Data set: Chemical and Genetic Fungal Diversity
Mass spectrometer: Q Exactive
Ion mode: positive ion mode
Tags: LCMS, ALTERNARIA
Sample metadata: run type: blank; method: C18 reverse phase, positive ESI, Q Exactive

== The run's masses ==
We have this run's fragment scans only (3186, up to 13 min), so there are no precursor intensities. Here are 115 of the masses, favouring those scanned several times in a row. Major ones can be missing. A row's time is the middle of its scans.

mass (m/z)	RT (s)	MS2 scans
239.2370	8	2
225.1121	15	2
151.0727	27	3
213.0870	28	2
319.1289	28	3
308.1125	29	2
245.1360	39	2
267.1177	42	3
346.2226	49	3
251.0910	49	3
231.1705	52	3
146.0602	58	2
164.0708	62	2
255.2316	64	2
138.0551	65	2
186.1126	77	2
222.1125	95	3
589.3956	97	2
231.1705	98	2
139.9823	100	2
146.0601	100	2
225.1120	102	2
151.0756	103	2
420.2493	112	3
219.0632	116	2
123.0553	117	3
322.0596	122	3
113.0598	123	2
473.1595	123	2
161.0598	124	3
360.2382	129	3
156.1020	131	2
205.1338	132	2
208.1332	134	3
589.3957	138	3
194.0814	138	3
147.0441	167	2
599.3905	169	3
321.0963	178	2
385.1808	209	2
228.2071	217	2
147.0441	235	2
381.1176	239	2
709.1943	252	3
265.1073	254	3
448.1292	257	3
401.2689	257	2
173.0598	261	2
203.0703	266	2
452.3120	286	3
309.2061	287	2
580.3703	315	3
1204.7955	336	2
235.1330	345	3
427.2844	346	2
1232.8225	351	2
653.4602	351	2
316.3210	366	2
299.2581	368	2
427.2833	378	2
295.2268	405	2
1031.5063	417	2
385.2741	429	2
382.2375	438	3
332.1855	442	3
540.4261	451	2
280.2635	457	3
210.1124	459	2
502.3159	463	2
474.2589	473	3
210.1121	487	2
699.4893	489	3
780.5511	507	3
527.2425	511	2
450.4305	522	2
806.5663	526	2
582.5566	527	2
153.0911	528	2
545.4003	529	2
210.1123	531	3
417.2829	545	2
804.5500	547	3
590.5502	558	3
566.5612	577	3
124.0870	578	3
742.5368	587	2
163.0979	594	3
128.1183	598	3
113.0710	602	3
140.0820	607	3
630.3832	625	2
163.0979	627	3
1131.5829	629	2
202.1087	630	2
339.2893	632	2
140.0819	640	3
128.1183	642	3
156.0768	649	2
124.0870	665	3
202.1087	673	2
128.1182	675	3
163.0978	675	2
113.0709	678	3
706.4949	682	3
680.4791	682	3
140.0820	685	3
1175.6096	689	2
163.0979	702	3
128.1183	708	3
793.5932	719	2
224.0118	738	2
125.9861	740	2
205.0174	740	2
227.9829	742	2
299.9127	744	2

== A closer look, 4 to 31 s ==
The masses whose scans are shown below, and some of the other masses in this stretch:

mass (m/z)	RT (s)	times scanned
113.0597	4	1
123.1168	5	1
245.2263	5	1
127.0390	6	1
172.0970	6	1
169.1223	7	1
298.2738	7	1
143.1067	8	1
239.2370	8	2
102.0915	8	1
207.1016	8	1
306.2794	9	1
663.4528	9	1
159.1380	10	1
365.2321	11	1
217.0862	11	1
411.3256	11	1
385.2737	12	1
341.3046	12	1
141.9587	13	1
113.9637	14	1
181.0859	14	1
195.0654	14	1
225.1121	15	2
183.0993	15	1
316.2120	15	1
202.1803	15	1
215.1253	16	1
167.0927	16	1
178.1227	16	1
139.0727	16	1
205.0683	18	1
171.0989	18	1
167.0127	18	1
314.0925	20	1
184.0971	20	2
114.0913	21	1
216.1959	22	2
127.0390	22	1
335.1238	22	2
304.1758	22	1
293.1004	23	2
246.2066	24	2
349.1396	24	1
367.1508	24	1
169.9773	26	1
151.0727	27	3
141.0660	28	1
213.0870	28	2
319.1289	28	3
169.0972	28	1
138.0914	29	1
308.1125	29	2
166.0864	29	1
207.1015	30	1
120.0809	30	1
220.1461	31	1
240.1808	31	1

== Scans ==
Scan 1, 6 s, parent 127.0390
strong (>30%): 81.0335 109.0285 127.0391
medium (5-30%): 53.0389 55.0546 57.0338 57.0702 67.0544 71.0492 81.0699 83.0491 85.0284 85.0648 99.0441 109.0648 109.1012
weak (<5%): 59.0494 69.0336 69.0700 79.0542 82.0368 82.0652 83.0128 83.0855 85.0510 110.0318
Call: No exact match. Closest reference: 3,4-dihydroxyphenylglycol, OCC(O)c1ccc(O)c(O)c1 ([M+H-H2O]+ 153.0546), shifted by -26.0157 (-C2H2). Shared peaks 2, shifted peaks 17. Ion formula C6H7O3+. Treat the relationship as a lead only.
Assigned peaks: 127.0391: C6H7O3+ precursor; 109.0285: C6H5O2+ (H2O lost); 99.0441: C5H7O2+ (CO lost); 85.0284: C4H5O2+ (C2H2O lost); 83.0491: C5H7O+ (CO2 lost); 83.0128: C4H3O2+ (C2H4O lost); 81.0335: C5H5O+ (CH2O2 lost); 71.0492: C4H7O+ (C2O2 lost); 69.0336: C4H5O+ (C2H2O2 lost); 57.0338: C3H5O+ (C3H2O2 lost); 55.0546: C4H7+ (C2O3 lost); 53.0389: C4H5+ (C2H2O3 lost)

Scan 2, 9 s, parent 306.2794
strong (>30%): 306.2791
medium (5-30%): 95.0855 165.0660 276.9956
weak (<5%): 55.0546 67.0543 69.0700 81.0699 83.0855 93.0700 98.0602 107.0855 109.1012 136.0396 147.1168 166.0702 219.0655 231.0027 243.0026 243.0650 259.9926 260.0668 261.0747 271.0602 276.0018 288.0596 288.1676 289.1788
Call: Ion formula probably C20H36NO+.

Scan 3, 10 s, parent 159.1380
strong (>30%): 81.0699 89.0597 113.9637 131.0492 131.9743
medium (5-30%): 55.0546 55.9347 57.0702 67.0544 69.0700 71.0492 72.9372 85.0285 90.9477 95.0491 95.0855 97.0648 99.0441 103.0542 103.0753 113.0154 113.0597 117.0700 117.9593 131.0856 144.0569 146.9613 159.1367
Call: Ion C9H19O2+, likely [M+H]+ of C9H18O2; structure open.

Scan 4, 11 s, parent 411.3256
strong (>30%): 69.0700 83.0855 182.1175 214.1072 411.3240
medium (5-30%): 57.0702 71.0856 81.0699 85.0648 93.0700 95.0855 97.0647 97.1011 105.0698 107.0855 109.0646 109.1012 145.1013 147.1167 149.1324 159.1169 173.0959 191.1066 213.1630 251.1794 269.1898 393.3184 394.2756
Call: Ion formula C28H43O2+; adduct and structure open. A better scan would help confirm this. Estimated probability 0.92.
Assigned peaks: 411.3240: C28H43O2+ precursor; 269.1898: C19H25O+; 251.1794: C19H23+; 213.1630: C16H21+; 191.1066: C12H15O2+; 173.0959: C12H13O+; 159.1169: C12H15+; 149.1324: C11H17+; 147.1167: C11H15+; 145.1013: C11H13+; 109.1012: C8H13+; 109.0646: C7H9O+; 107.0855: C8H11+; 105.0698: C8H9+; 97.1011: C7H13+; 97.0647: C6H9O+; 95.0855: C7H11+; 93.0700: C7H9+; 85.0648: C5H9O+; 83.0855: C6H11+; 81.0699: C6H9+; 71.0856: C5H11+; 69.0700: C5H9+; 57.0702: C4H9+

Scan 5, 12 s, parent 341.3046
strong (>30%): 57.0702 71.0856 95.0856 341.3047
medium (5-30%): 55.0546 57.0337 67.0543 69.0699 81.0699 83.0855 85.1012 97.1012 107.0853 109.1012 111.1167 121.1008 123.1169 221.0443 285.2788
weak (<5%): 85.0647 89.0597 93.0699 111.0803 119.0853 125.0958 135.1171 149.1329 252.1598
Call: Ion formula C21H41O3+; adduct and structure open. Estimated probability 1.00. Class: Glycerolipids.
Assigned peaks: 341.3047: C21H41O3+ precursor; 285.2788: C18H37O2+ (C3H4O lost); 149.1329: C11H17+; 135.1171: C10H15+; 125.0958: C8H13O+; 123.1169: C9H15+; 121.1008: C9H13+; 119.0853: C9H11+; 111.1167: C8H15+; 111.0803: C7H11O+; 109.1012: C8H13+; 107.0853: C8H11+; 97.1012: C7H13+; 95.0856: C7H11+; 93.0699: C7H9+; 85.1012: C6H13+; 85.0647: C5H9O+; 83.0855: C6H11+; 81.0699: C6H9+; 71.0856: C5H11+; 69.0699: C5H9+; 67.0543: C5H7+; 57.0702: C4H9+; 57.0337: C3H5O+; 55.0546: C4H7+

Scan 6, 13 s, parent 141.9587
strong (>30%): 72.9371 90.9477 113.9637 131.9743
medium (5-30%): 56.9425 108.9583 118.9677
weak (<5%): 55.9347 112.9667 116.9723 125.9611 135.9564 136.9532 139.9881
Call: Likely inorganic or metal-containing ion. Estimated probability 0.80.

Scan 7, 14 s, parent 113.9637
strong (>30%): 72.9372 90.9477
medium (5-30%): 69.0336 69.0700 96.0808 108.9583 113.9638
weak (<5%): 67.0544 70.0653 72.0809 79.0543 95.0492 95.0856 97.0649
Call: Reads as iron adduct ion (FeC2H4NO+). A better scan would help confirm this. Estimated probability 0.95.

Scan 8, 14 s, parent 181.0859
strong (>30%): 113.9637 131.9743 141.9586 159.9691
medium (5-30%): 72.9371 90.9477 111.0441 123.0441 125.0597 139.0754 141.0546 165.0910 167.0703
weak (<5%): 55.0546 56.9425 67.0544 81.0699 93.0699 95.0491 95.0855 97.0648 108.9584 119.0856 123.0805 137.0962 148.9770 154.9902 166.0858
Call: Ion formula C10H13O3+; adduct and structure open. Much of the strong signal is not assigned to this ion.

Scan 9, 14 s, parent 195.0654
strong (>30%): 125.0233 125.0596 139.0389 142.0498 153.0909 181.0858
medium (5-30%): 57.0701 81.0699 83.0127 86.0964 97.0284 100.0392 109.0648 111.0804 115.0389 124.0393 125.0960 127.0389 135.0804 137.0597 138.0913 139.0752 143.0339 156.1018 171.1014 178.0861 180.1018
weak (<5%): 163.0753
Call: Ion C10H11O4+, likely [M+H]+ of C10H10O4; structure open. Much of the strong signal is not assigned to this ion.

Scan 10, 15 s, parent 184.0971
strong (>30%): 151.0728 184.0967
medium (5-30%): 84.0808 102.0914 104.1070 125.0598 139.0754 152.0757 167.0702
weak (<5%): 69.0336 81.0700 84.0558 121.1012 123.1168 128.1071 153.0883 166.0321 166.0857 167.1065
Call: Ion formula C9H14NO3+; adduct and structure open.

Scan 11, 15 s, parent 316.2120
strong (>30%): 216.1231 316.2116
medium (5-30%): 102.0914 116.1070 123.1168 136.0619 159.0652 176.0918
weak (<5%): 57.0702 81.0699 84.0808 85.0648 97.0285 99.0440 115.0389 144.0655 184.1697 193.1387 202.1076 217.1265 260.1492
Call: Tentatively COC(=O)CCC(=O)OCCN1C(C)(C)CC(O)CC1(C)C (C16H29NO5, [M+H]+). Estimated probability 0.64.
Candidates for C16H29NO5 [M+H]+, with the chance of each: COC(=O)CCC(=O)OCCN1C(C)(C)CC(O)CC1(C)C (0.64); C=C(CC(=O)OC)OOCCN1C(C)(C)CC(O)CC1(C)C (0.06); COC(=O)CCC(=O)OCCN1C(C)(C)CCC(O)C1(C)C (0.03); not listed (0.27)
Assigned peaks: 316.2116: C16H30NO5+ precursor; 216.1231: C10H18NO4+; 176.0918: C7H14NO4+; 159.0652: C7H11O4+; 123.1168: C9H15+; 116.1070: C6H14NO+; 115.0389: C5H7O3+; 102.0914: C5H12NO+; 85.0648: C5H9O+; 84.0808: C5H10N+; 81.0699: C6H9+

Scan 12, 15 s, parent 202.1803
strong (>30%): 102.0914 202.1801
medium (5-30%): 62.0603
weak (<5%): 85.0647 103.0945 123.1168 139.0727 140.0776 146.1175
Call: [M+H]+ of C11H23NO2, probably 4-Hydroxy-1-(2-hydroxyethyl)-2,2,6,6-tetramethylpiperidine, CC1(C)CC(O)CC(C)(C)N1CCO. Estimated probability 0.78. Class: Piperidines.
Candidates for C11H23NO2 [M+H]+, with the chance of each: 4-Hydroxy-1-(2-hydroxyethyl)-2,2,6,6-tetramethylpiperidine, CC1(C)CC(O)CC(C)(C)N1CCO (0.78); 1-(2-hydroxyethyl)-2,2,5,6-tetramethylpiperidin-4-ol, CC1C(O)CC(C)(C)N(CCO)C1C (0.04); 1-(2-hydroxyethyl)-2,2,5,5-tetramethylpiperidin-4-ol, CC1(C)CN(CCO)C(C)(C)CC1O (0.04); not listed (0.14)
Assigned peaks: 202.1801: C11H24NO2+ precursor; 146.1175: C7H16NO2+ (C4H8 lost); 123.1168: C9H15+; 102.0914: C5H12NO+; 85.0647: C5H9O+; 62.0603: C2H8NO+

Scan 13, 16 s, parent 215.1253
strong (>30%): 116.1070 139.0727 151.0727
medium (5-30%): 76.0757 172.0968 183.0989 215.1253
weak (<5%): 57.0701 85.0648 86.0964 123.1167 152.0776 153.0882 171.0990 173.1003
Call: Tentatively 2-N,4-N-bis(methoxymethyl)-1,3,5-triazine-2,4,6-triamine, COCNc1nc(N)nc(NCOC)n1 (C7H14N6O2, [M+H]+). Estimated probability 0.67.
Candidates for C7H14N6O2 [M+H]+, with the chance of each: 2-N,4-N-bis(methoxymethyl)-1,3,5-triazine-2,4,6-triamine, COCNc1nc(N)nc(NCOC)n1 (0.67); 2-N,2-N-bis(methoxymethyl)-1,3,5-triazine-2,4,6-triamine, COCN(COC)c1nc(N)nc(N)n1 (0.10); not listed (0.23)
Assigned peaks: 215.1253: C7H15N6O2+ precursor; 183.0989: C6H11N6O+ (CH4O lost); 76.0757: C3H10NO+

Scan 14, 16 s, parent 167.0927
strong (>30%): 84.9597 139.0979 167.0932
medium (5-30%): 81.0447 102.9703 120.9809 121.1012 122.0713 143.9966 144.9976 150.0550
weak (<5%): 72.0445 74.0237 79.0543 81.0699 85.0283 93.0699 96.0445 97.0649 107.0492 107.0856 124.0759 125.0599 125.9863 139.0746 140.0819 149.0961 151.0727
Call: Ion formula probably C7H11N4O+. A better scan would help confirm this.

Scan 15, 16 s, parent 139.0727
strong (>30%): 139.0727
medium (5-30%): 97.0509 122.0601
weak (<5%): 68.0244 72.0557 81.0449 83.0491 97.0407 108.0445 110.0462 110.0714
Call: Ion formula C4H7N6+; adduct and structure open. May be an in-source fragment. Estimated probability 0.97.

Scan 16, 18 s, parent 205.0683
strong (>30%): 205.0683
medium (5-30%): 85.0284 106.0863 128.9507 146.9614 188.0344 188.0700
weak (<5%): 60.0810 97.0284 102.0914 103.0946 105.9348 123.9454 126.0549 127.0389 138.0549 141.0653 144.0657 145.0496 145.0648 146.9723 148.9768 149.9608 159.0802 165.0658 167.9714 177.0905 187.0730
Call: Ion formula probably C6H14NaO6+. A better scan would help confirm this.

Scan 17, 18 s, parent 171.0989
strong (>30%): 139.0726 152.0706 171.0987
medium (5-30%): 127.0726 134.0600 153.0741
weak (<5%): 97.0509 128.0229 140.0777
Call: [M+H]+ of C5H10N6O, probably 2-N-(methoxymethyl)-1,3,5-triazine-2,4,6-triamine, COCNc1nc(N)nc(N)n1. Estimated probability 0.73. Class: Triazines.
Candidates for C5H10N6O [M+H]+, with the chance of each: 2-N-(methoxymethyl)-1,3,5-triazine-2,4,6-triamine, COCNc1nc(N)nc(N)n1 (0.73); not listed (0.27)

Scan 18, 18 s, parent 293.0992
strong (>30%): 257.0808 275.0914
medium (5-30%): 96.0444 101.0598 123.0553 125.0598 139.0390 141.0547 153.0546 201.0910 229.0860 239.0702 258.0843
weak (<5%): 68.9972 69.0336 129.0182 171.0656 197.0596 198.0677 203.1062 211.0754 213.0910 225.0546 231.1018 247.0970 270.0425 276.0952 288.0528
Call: Ion formula probably C13H18NaO6+. This ion alone may not settle the call.

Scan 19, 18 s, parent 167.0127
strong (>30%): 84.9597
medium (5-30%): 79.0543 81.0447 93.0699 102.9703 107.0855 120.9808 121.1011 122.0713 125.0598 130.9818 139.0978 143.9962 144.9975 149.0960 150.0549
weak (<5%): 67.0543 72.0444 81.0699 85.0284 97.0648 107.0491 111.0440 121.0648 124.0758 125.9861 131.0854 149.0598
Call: Likely inorganic or metal-containing ion. A better scan would help confirm this. Estimated probability 0.78.

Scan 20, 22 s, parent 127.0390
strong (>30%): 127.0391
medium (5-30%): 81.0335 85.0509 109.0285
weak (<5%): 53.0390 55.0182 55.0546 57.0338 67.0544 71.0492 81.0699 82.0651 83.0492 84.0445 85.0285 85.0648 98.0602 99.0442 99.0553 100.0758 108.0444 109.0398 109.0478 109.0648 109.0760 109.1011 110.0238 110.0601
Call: Ion formula C6H7O3+; adduct and structure open.

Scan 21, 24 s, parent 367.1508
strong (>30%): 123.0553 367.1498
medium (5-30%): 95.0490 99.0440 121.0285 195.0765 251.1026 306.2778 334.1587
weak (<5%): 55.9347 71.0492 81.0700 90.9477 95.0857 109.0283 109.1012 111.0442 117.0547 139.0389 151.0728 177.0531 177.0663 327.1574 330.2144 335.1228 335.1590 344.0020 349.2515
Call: Low-mass fragments fit 139.0389 C7H7O3+, 123.0553 C6H7N2O+, 117.0547 C5H9O3+, 111.0442 C6H7O2+, 109.0283 C6H5O2+, 99.0440 C5H7O2+, 95.0490 C6H7O+, 71.0492 C4H7O+.

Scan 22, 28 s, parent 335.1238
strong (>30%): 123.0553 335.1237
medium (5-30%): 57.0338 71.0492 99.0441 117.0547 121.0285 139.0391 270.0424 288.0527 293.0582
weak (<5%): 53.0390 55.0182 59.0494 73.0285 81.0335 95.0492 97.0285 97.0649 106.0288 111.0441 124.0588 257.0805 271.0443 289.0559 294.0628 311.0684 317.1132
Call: Best formula C16H18N2O6 as [M+H]+; not identified further.
Assigned peaks: 335.1237: C16H19N2O6+ precursor; 139.0391: C7H7O3+; 123.0553: C6H7N2O+; 121.0285: C7H5O2+; 117.0547: C5H9O3+; 99.0441: C5H7O2+; 97.0285: C5H5O2+; 95.0492: C6H7O+; 73.0285: C3H5O2+; 71.0492: C4H7O+; 59.0494: C3H7O+; 57.0338: C3H5O+

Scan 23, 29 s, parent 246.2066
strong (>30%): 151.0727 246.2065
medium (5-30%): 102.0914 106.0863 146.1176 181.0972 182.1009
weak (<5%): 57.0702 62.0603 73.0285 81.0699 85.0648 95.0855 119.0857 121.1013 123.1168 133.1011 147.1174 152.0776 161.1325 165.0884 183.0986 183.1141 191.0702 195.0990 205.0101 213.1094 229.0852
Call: Ion formula probably C13H28NO3+.

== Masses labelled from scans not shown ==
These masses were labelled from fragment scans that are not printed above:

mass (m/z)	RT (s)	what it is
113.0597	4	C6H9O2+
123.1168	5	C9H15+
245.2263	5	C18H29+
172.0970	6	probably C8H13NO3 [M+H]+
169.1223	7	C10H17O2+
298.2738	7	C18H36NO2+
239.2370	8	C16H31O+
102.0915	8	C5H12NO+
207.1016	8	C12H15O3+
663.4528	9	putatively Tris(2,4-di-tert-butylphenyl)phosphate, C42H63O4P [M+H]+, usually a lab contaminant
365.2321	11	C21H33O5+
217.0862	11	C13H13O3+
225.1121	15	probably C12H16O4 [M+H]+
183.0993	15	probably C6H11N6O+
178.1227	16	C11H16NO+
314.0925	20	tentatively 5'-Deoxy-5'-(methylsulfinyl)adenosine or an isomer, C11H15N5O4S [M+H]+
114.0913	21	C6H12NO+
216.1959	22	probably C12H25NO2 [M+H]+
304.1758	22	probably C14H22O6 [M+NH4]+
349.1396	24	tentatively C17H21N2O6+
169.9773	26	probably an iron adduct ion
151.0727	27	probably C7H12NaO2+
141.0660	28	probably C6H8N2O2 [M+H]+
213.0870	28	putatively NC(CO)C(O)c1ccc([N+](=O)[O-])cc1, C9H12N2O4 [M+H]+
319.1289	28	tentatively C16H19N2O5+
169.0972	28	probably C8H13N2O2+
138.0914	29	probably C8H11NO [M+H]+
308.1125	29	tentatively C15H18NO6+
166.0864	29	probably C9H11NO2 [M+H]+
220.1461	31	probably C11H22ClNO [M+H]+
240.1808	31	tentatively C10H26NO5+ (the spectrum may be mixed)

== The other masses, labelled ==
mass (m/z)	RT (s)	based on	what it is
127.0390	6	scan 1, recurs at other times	C6H7O3+ (perhaps background, or a peak's tail)
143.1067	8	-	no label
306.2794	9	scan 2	tentatively C20H36NO+
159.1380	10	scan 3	probably C9H18O2 [M+H]+
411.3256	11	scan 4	probably C28H43O2+
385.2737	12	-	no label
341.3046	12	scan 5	C21H41O3+
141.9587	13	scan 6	probably an inorganic or metal-containing ion
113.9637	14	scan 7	probably an iron adduct ion
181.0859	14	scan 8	probably C10H13O3+ (the spectrum may be mixed)
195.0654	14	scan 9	probably C10H10O4 [M+H]+ (the spectrum may be mixed)
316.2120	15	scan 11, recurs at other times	tentatively COC(=O)CCC(=O)OCCN1C(C)(C)CC(O)CC1(C)C, C16H29NO5 [M+H]+, usually a lab contaminant (perhaps background, or a peak's tail)
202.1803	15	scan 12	likely 4-Hydroxy-1-(2-hydroxyethyl)-2,2,6,6-tetramethylpiperidine, C11H23NO2 [M+H]+, usually a lab contaminant
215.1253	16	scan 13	tentatively 2-N,4-N-bis(methoxymethyl)-1,3,5-triazine-2,4,6-triamine, C7H14N6O2 [M+H]+, usually a lab contaminant
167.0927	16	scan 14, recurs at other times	tentatively C7H11N4O+ (perhaps background, or a peak's tail)
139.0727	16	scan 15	C4H7N6+
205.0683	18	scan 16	tentatively C6H14NaO6+
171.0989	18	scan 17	likely 2-N-(methoxymethyl)-1,3,5-triazine-2,4,6-triamine, C5H10N6O [M+H]+
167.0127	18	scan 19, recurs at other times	probably an inorganic or metal-containing ion (perhaps background, or a peak's tail)
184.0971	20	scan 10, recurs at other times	probably C9H14NO3+ (perhaps background, or a peak's tail)
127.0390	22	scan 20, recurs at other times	probably C6H7O3+ (perhaps background, or a peak's tail)
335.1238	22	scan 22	probably C16H18N2O6 [M+H]+
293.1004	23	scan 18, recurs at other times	tentatively C13H18NaO6+ (perhaps background, or a peak's tail)
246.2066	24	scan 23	tentatively C13H28NO3+
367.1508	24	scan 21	no label
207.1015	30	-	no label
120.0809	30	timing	probably [M+H-H2O]+ of the molecule that gives 138.0914 (C8H11NO)

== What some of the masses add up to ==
- At 29 s, 2 masses probably come from one molecule, C8H11NO: 138.0914 [M+H]+ and 120.0809 [M+H-H2O]+.